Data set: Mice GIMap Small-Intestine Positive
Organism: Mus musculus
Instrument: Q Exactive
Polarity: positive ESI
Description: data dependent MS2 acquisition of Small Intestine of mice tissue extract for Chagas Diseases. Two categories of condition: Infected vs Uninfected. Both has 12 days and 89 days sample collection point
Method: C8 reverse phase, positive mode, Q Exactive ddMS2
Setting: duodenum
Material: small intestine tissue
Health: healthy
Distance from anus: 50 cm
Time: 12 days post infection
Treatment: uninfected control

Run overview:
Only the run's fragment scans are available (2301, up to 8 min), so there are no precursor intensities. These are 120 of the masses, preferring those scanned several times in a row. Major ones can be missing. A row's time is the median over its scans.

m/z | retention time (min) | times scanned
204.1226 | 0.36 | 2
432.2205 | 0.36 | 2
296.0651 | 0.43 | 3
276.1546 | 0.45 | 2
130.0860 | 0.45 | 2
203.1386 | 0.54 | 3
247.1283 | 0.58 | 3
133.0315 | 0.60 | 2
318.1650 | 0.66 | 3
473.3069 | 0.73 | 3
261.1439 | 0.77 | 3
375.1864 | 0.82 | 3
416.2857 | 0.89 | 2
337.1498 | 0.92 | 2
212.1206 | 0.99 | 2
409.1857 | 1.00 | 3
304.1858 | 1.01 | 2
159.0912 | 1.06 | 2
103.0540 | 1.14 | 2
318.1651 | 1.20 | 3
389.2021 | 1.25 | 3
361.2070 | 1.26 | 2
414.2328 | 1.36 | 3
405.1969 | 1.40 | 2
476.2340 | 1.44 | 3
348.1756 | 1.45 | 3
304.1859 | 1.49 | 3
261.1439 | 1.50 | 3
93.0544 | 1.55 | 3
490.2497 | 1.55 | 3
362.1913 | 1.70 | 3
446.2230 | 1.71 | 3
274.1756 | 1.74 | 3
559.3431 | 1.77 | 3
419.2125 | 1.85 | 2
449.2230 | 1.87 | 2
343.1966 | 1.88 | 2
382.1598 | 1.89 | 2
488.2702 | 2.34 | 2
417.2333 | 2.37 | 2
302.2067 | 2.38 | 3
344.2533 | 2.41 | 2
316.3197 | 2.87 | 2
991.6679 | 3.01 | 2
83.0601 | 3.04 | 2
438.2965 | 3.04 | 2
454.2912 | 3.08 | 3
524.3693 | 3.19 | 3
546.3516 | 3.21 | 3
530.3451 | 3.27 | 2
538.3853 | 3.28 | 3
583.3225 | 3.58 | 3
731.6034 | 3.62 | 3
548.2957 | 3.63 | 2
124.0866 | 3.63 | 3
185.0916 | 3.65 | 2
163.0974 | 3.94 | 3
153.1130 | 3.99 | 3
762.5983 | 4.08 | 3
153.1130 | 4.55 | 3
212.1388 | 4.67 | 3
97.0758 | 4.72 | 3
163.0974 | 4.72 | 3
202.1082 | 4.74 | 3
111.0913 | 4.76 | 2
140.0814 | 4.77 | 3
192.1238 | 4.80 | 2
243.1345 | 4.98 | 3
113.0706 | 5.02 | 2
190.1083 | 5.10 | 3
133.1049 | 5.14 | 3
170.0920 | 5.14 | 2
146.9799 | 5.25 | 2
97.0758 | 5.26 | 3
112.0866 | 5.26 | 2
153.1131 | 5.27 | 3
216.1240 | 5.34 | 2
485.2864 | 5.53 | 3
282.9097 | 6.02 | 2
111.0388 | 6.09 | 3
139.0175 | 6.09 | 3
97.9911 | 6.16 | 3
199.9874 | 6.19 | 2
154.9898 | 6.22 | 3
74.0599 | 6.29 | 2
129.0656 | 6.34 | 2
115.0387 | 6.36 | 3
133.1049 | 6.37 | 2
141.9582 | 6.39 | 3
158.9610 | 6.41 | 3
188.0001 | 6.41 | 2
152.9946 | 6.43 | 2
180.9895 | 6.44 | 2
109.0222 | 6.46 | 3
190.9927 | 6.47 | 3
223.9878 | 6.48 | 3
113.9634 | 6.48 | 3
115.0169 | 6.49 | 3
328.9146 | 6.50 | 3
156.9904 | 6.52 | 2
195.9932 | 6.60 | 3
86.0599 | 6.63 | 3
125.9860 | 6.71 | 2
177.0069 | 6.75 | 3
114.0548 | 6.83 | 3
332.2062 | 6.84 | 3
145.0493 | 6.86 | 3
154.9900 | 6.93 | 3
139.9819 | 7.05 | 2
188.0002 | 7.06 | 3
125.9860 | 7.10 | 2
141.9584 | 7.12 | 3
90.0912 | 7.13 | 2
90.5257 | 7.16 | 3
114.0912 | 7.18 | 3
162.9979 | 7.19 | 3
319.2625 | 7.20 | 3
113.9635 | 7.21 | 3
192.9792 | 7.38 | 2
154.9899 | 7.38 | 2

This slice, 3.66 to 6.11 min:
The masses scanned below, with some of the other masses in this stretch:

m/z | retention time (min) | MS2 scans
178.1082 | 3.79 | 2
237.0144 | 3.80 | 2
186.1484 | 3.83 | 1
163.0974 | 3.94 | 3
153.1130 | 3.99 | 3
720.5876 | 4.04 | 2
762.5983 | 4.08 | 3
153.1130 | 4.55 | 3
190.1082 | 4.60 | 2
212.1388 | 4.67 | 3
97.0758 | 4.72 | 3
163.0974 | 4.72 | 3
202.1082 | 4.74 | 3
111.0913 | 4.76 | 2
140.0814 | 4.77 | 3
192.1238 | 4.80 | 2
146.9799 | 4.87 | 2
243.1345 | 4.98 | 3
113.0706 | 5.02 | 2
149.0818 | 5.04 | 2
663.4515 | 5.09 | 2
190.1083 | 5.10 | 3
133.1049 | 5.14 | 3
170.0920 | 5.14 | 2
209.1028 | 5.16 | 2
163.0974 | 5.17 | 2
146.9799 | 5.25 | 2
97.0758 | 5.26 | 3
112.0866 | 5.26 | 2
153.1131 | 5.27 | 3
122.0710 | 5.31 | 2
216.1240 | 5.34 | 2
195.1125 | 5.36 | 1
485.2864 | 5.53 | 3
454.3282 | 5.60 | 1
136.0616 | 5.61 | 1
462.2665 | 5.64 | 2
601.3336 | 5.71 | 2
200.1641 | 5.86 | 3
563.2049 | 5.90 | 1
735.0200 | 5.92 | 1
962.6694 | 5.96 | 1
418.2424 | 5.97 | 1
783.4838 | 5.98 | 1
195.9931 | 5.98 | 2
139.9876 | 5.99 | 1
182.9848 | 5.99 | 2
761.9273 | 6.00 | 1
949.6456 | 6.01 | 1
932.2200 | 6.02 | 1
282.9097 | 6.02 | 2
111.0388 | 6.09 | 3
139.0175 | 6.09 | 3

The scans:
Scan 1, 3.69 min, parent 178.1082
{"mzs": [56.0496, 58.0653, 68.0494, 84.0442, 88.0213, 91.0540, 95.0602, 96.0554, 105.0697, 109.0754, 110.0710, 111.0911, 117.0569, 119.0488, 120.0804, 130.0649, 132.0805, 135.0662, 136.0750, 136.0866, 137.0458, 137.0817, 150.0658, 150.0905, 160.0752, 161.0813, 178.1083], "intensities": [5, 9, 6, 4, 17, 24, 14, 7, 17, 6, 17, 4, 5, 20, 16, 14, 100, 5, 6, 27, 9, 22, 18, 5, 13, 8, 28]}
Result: Ion formula C8H12N5+; adduct and structure open.

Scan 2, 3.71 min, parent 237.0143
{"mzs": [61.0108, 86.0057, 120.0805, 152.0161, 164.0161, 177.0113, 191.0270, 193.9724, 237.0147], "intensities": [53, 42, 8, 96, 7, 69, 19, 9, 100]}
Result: Tentatively 2-(4,5-dihydro-1,3-thiazol-2-yl)-1,3-benzothiazol-6-ol, Oc1ccc2nc(C3=NCCS3)sc2c1 (C10H8N2OS2, [M+H]+). Confidence 0.50.
Annotated peaks:
  61.0108 C2H5S+
  86.0057 C3H4NS+
  152.0161 C7H6NOS+ loss of C3H3NS
  164.0161 C8H6NOS+ loss of C2H3NS
  177.0113 C8H5N2OS+ loss of C2H4S
  191.0270 C9H7N2OS+ loss of CH2S
  237.0147 precursor
Chance of each structure for C10H8N2OS2 [M+H]+:
  2-(4,5-dihydro-1,3-thiazol-2-yl)-1,3-benzothiazol-6-ol, Oc1ccc2nc(C3=NCCS3)sc2c1: 50%
  2-(4,5-dihydro-1,3-thiazol-2-yl)-1,2-benzothiazol-3-one, O=c1c2ccccc2sn1C1=NCCS1: 4%
  2-(4,5-dihydro-1,3-thiazol-2-yl)-1,3-benzothiazol-4-ol, Oc1cccc2sc(C3=NCCS3)nc12: 4%
  other: 42%

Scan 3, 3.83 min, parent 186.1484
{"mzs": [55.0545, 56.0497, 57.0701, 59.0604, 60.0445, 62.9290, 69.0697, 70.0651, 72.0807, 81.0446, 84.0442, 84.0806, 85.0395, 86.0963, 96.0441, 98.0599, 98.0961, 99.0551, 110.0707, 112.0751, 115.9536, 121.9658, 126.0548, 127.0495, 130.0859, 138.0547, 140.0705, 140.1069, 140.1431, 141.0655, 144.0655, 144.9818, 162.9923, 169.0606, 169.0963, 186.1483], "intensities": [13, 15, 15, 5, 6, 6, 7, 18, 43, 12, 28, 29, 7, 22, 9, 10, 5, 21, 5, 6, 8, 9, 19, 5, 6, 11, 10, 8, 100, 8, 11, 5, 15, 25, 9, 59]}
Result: Likely formula C10H19NO2 ([M+H]+, ion C10H20NO2+). Confidence 0.80.
Annotated peaks:
  55.0545 C4H7+
  56.0497 C3H6N+
  57.0701 C4H9+
  60.0445 C2H6NO+
  69.0697 C5H9+
  70.0651 C4H8N+
  72.0807 C4H10N+
  84.0442 C4H6NO+
  84.0806 C5H10N+
  86.0963 C5H12N+
  96.0441 C5H6NO+
  98.0599 C5H8NO+ loss of C5H12O
  98.0961 C6H12N+ loss of C4H8O2
  112.0751 C6H10NO+ loss of C4H10O
  130.0859 C6H12NO2+ loss of C4H8
  140.1069 C8H14NO+ loss of C2H6O
  140.1431 C9H18N+ loss of CH2O2
  186.1483 precursor
Chance of each structure for C10H19NO2 [M+H]+:
  3-methyl-2-(pent-4-enylamino)butanoic acid, C=CCCCNC(C(=O)O)C(C)C: 6%
  2-(cyclopentylamino)-3-methylbutanoic acid, CC(C)C(NC1CCCC1)C(=O)O: 5%
  3-methyl-2-(3-methylbut-2-enylamino)butanoic acid, CC(C)=CCNC(C(=O)O)C(C)C: 4%
  other: 85%

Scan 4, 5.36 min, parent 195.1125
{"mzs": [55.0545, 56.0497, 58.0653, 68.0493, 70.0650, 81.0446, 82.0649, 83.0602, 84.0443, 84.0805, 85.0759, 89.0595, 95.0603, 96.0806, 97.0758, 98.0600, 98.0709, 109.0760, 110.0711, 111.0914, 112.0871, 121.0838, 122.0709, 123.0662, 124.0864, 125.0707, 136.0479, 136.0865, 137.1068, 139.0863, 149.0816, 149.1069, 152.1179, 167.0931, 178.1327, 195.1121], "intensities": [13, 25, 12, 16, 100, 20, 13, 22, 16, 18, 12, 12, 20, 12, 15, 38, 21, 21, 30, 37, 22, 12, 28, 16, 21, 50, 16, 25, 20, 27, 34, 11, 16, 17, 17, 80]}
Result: Tentative composition C10H15N2O2+. Confidence 0.80.
Annotated peaks:
  55.0545 C4H7+
  56.0497 C3H6N+
  58.0653 C3H8N+
  68.0493 C4H6N+
  70.0650 C4H8N+
  81.0446 C4H5N2+
  82.0649 C5H8N+
  83.0602 C4H7N2+
  84.0443 C4H6NO+
  84.0805 C5H10N+
  85.0759 C4H9N2+
  95.0603 C5H7N2+
  96.0806 C6H10N+ loss of C4H5NO2
  97.0758 C5H9N2+ loss of C5H6O2
  98.0600 C5H8NO+ loss of C5H7NO
  109.0760 C6H9N2+ loss of C4H6O2
  111.0914 C6H11N2+ loss of C4H4O2
  125.0707 C6H9N2O+ loss of C4H6O
  137.1068 C8H13N2+ loss of C2H2O2
  139.0863 C7H11N2O+ loss of C3H4O
  149.1069 C9H13N2+ loss of CH2O2
  167.0931 C9H13NO2+•
  195.1121 precursor
Chance of each structure for C10H14N2O2 [M+H]+:
  O=C1C2CCCN2C(=O)C2CCCN12: 32%
  C=CCC1NC(=O)C2CCCN2C1=O: 4%
  3,6-bis(prop-2-enyl)piperazine-2,5-dione, C=CCC1NC(=O)C(CC=C)NC1=O: 4%
  other: 60%

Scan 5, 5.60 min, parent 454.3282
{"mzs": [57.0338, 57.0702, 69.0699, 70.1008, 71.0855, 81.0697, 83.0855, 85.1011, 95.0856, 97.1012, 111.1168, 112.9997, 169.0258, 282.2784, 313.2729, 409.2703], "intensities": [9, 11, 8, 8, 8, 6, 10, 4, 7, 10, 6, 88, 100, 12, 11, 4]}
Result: A weak lead: LPE O-17:0, C22H48NO6P, [M+H]+. Confidence 0.54.
Annotated peaks:
  57.0338 C3H5O+
  57.0702 C4H9+
  69.0699 C5H9+
  71.0855 C5H11+
  81.0697 C6H9+
  83.0855 C6H11+
  85.1011 C6H13+
  95.0856 C7H11+
  97.1012 C7H13+
  111.1168 C8H15+
  112.9997 CH6O4P+
  169.0258 C4H10O5P+
  282.2784 C18H36NO+
  313.2729 C19H37O3+
  409.2703 C20H42O6P+ loss of C2H7N

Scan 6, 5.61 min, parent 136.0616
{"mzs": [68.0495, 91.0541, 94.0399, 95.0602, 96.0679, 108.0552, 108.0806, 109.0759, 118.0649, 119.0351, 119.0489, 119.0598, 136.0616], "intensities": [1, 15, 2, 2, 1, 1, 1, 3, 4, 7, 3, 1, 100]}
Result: Ion formula C5H6N5+; adduct and structure open.

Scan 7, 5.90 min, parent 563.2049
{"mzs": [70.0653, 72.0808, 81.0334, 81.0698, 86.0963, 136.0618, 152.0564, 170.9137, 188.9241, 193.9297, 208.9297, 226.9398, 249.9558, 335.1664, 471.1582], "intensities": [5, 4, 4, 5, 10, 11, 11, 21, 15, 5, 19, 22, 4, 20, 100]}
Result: Low-mass fragments fit 136.0618 C5H6N5+, 86.0963 C5H12N+, 81.0698 C6H9+. No confident formula. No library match.

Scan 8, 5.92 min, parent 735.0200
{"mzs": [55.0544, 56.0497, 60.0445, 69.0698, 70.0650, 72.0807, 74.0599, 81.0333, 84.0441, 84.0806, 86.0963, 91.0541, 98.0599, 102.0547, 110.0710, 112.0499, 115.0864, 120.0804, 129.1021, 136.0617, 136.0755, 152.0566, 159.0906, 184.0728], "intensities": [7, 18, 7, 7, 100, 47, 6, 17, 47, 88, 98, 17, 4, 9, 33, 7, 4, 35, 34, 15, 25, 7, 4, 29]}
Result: Low-mass fragments fit 136.0755 C8H10NO+, 136.0617 C5H6N5+, 129.1021 C6H13N2O+, 120.0804 C8H10N+, 112.0499 C4H6N3O+, 110.0710 C5H8N3+, 102.0547 C4H8NO2+, 91.0541 C7H7+, 86.0963 C5H12N+, 84.0806 C5H10N+, 84.0441 C4H6NO+, 81.0333 C5H5O+, 74.0599 C3H8NO+, 72.0807 C4H10N+, 70.0650 C4H8N+, 69.0698 C5H9+, 60.0445 C2H6NO+, 56.0497 C3H6N+, 55.0544 C4H7+. No confident formula. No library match.

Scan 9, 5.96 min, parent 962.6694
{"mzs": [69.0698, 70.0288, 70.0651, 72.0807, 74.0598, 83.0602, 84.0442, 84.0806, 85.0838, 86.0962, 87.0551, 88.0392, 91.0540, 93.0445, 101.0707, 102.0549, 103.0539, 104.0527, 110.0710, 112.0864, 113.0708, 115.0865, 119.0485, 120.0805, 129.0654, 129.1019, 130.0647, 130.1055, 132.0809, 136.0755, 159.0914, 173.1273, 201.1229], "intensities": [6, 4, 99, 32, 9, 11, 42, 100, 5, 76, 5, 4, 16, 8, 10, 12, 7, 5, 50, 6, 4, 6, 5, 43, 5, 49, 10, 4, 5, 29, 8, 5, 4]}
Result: Low-mass fragments fit 159.0914 C10H11N2+, 136.0755 C8H10NO+, 130.0647 C9H8N+, 129.1019 C6H13N2O+, 120.0805 C8H10N+, 115.0865 C5H11N2O+, 112.0864 C5H10N3+, 110.0710 C5H8N3+, 103.0539 C8H7+, 102.0549 C4H8NO2+, 101.0707 C4H9N2O+, 93.0445 C5H5N2+, 91.0540 C7H7+, 86.0962 C5H12N+, 84.0806 C5H10N+, 84.0442 C4H6NO+, 83.0602 C4H7N2+, 74.0598 C3H8NO+, 72.0807 C4H10N+, 70.0651 C4H8N+, 69.0698 C5H9+. No confident formula. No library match.

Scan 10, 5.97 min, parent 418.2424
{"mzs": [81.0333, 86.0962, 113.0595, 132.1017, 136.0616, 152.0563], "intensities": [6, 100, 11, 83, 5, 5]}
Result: Tentative composition C20H36NO8+. Confidence 0.57.
Annotated peaks:
  81.0333 C5H5O+
  86.0962 C5H12N+
  113.0595 C6H9O2+
  132.1017 C6H14NO2+

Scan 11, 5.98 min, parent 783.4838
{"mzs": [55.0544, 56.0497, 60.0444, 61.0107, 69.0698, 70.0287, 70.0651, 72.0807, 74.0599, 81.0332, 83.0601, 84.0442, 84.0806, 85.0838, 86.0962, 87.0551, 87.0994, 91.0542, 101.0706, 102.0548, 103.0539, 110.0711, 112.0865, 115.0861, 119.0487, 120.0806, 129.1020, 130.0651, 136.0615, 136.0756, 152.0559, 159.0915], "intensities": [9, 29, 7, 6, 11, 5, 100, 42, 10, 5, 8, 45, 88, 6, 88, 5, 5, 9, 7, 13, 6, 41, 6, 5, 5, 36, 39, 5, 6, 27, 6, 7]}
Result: Low-mass fragments fit 159.0915 C10H11N2+, 136.0756 C8H10NO+, 136.0615 C5H6N5+, 130.0651 C9H8N+, 129.1020 C6H13N2O+, 120.0806 C8H10N+, 115.0861 C5H11N2O+, 112.0865 C5H10N3+, 110.0711 C5H8N3+, 103.0539 C8H7+, 102.0548 C4H8NO2+, 101.0706 C4H9N2O+, 91.0542 C7H7+, 87.0551 C3H7N2O+, 86.0962 C5H12N+, 84.0806 C5H10N+, 84.0442 C4H6NO+, 83.0601 C4H7N2+, 81.0332 C5H5O+, 74.0599 C3H8NO+, 72.0807 C4H10N+, 70.0651 C4H8N+, 70.0287 C3H4NO+, 69.0698 C5H9+, 60.0444 C2H6NO+, 56.0497 C3H6N+, 55.0544 C4H7+. No confident formula. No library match.

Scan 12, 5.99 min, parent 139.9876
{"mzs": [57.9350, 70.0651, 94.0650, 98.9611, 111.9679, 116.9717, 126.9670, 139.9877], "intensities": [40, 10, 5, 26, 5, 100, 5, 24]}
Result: Likely inorganic or metal-containing ion. A better scan would help confirm this. Confidence 0.78.

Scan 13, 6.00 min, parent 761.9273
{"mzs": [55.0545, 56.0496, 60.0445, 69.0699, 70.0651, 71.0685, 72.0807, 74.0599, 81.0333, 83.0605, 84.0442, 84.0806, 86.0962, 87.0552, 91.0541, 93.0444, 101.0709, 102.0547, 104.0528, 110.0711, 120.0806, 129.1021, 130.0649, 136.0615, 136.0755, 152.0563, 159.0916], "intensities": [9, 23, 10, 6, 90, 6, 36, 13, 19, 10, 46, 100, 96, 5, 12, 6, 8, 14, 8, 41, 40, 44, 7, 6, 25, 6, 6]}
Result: Low-mass fragments fit 159.0916 C10H11N2+, 136.0755 C8H10NO+, 136.0615 C5H6N5+, 130.0649 C9H8N+, 129.1021 C6H13N2O+, 120.0806 C8H10N+, 110.0711 C5H8N3+, 102.0547 C4H8NO2+, 101.0709 C4H9N2O+, 93.0444 C5H5N2+, 91.0541 C7H7+, 86.0962 C5H12N+, 84.0806 C5H10N+, 84.0442 C4H6NO+, 83.0605 C4H7N2+, 81.0333 C5H5O+, 74.0599 C3H8NO+, 72.0807 C4H10N+, 70.0651 C4H8N+, 69.0699 C5H9+, 60.0445 C2H6NO+, 56.0496 C3H6N+, 55.0545 C4H7+. No confident formula. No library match.

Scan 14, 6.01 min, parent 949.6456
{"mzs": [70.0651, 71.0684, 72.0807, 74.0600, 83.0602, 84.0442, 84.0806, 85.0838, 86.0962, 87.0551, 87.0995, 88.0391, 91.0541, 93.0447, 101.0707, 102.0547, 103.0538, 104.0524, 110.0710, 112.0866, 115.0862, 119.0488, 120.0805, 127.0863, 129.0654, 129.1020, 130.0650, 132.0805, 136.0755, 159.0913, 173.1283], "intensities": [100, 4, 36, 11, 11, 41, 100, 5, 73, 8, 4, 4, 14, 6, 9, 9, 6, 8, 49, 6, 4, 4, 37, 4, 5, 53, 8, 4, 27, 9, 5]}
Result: Low-mass fragments fit 159.0913 C10H11N2+, 136.0755 C8H10NO+, 130.0650 C9H8N+, 129.1020 C6H13N2O+, 120.0805 C8H10N+, 112.0866 C5H10N3+, 110.0710 C5H8N3+, 103.0538 C8H7+, 102.0547 C4H8NO2+, 101.0707 C4H9N2O+, 93.0447 C5H5N2+, 91.0541 C7H7+, 87.0551 C3H7N2O+, 86.0962 C5H12N+, 84.0806 C5H10N+, 84.0442 C4H6NO+, 83.0602 C4H7N2+, 74.0600 C3H8NO+, 72.0807 C4H10N+, 70.0651 C4H8N+. No confident formula. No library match.

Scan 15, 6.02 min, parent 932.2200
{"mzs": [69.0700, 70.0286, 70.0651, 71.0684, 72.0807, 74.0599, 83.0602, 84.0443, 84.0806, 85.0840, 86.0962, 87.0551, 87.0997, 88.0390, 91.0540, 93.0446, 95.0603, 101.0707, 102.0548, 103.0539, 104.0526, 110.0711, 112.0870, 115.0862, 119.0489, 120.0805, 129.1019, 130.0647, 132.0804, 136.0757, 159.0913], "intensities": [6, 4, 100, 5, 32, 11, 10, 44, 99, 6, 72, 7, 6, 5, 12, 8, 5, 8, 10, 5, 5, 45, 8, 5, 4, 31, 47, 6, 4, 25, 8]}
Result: Low-mass fragments fit 159.0913 C10H11N2+, 136.0757 C8H10NO+, 130.0647 C9H8N+, 129.1019 C6H13N2O+, 120.0805 C8H10N+, 112.0870 C5H10N3+, 110.0711 C5H8N3+, 102.0548 C4H8NO2+, 101.0707 C4H9N2O+, 95.0603 C5H7N2+, 93.0446 C5H5N2+, 91.0540 C7H7+, 87.0551 C3H7N2O+, 86.0962 C5H12N+, 84.0806 C5H10N+, 84.0443 C4H6NO+, 83.0602 C4H7N2+, 74.0599 C3H8NO+, 72.0807 C4H10N+, 70.0651 C4H8N+, 69.0700 C5H9+. No confident formula. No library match.

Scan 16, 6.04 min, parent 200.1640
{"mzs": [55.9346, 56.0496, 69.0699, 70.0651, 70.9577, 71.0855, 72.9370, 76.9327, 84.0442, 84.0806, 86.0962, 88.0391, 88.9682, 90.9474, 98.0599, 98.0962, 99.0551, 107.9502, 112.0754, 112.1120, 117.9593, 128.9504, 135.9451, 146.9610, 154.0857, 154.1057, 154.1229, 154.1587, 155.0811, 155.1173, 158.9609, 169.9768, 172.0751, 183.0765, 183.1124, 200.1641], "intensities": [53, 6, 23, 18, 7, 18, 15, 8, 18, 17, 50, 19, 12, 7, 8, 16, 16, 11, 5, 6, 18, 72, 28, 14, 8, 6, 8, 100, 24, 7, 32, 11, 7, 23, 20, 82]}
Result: Tentative composition C11H22NO2+. This spectrum alone may not be enough to confirm it.

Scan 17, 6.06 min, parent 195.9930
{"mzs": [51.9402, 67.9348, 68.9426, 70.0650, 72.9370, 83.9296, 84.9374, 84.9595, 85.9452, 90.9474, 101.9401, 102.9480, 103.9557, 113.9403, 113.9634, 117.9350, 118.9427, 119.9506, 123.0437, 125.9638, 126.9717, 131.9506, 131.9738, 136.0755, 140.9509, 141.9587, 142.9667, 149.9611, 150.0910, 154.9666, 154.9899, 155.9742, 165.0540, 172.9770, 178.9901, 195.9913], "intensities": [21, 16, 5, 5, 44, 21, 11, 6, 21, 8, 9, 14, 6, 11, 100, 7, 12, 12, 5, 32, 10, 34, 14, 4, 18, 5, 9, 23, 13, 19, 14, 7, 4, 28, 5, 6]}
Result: Likely inorganic or metal-containing ion. Confidence 0.80.

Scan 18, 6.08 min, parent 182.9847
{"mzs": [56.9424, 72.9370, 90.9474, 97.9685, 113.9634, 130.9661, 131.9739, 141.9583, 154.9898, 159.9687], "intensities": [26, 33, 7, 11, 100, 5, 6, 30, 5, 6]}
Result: Likely inorganic or metal-containing ion. Confidence 0.80.

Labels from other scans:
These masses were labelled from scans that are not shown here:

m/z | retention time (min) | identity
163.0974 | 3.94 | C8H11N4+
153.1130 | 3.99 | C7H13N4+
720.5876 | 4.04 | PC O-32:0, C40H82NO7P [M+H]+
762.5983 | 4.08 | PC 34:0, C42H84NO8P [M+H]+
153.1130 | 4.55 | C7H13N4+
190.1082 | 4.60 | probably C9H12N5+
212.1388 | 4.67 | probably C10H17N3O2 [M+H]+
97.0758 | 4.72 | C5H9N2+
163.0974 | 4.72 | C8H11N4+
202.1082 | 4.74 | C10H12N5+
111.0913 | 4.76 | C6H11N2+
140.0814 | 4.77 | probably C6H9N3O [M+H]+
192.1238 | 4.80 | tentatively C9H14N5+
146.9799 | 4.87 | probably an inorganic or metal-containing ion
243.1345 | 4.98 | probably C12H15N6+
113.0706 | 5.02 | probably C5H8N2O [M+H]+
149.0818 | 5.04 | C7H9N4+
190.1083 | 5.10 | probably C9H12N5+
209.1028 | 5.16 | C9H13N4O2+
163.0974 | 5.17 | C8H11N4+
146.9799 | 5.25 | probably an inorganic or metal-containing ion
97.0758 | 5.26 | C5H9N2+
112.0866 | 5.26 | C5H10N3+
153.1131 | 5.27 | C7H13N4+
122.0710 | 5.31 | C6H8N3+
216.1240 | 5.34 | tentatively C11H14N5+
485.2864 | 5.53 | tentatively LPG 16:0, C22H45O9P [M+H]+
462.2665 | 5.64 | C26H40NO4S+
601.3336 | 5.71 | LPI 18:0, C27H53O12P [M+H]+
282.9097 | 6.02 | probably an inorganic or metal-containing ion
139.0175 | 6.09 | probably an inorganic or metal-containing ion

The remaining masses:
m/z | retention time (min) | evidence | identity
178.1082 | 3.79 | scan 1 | probably C8H12N5+
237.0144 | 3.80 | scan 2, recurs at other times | tentatively 2-(4,5-dihydro-1,3-thiazol-2-yl)-1,3-benzothiazol-6-ol, C10H8N2OS2 [M+H]+ (perhaps background, or a peak's tail)
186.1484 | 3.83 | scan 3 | probably C10H19NO2 [M+H]+
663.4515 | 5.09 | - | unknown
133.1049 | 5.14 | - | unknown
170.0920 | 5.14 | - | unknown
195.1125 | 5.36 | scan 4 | tentatively C10H15N2O2+
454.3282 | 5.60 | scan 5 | tentatively LPE O-17:0, C22H48NO6P [M+H]+
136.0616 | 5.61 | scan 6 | probably C5H6N5+
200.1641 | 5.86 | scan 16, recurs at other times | tentatively C11H22NO2+ (perhaps background, or a peak's tail)
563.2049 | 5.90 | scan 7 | unknown
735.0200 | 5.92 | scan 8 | unknown
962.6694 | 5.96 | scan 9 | unknown
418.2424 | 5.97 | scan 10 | tentatively C20H36NO8+
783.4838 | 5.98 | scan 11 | unknown
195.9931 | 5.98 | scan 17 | probably an inorganic or metal-containing ion
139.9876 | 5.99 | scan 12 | probably an inorganic or metal-containing ion
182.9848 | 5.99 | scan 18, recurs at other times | probably an inorganic or metal-containing ion (perhaps background, or a peak's tail)
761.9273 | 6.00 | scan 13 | unknown
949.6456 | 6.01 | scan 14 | unknown
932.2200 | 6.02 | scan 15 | unknown
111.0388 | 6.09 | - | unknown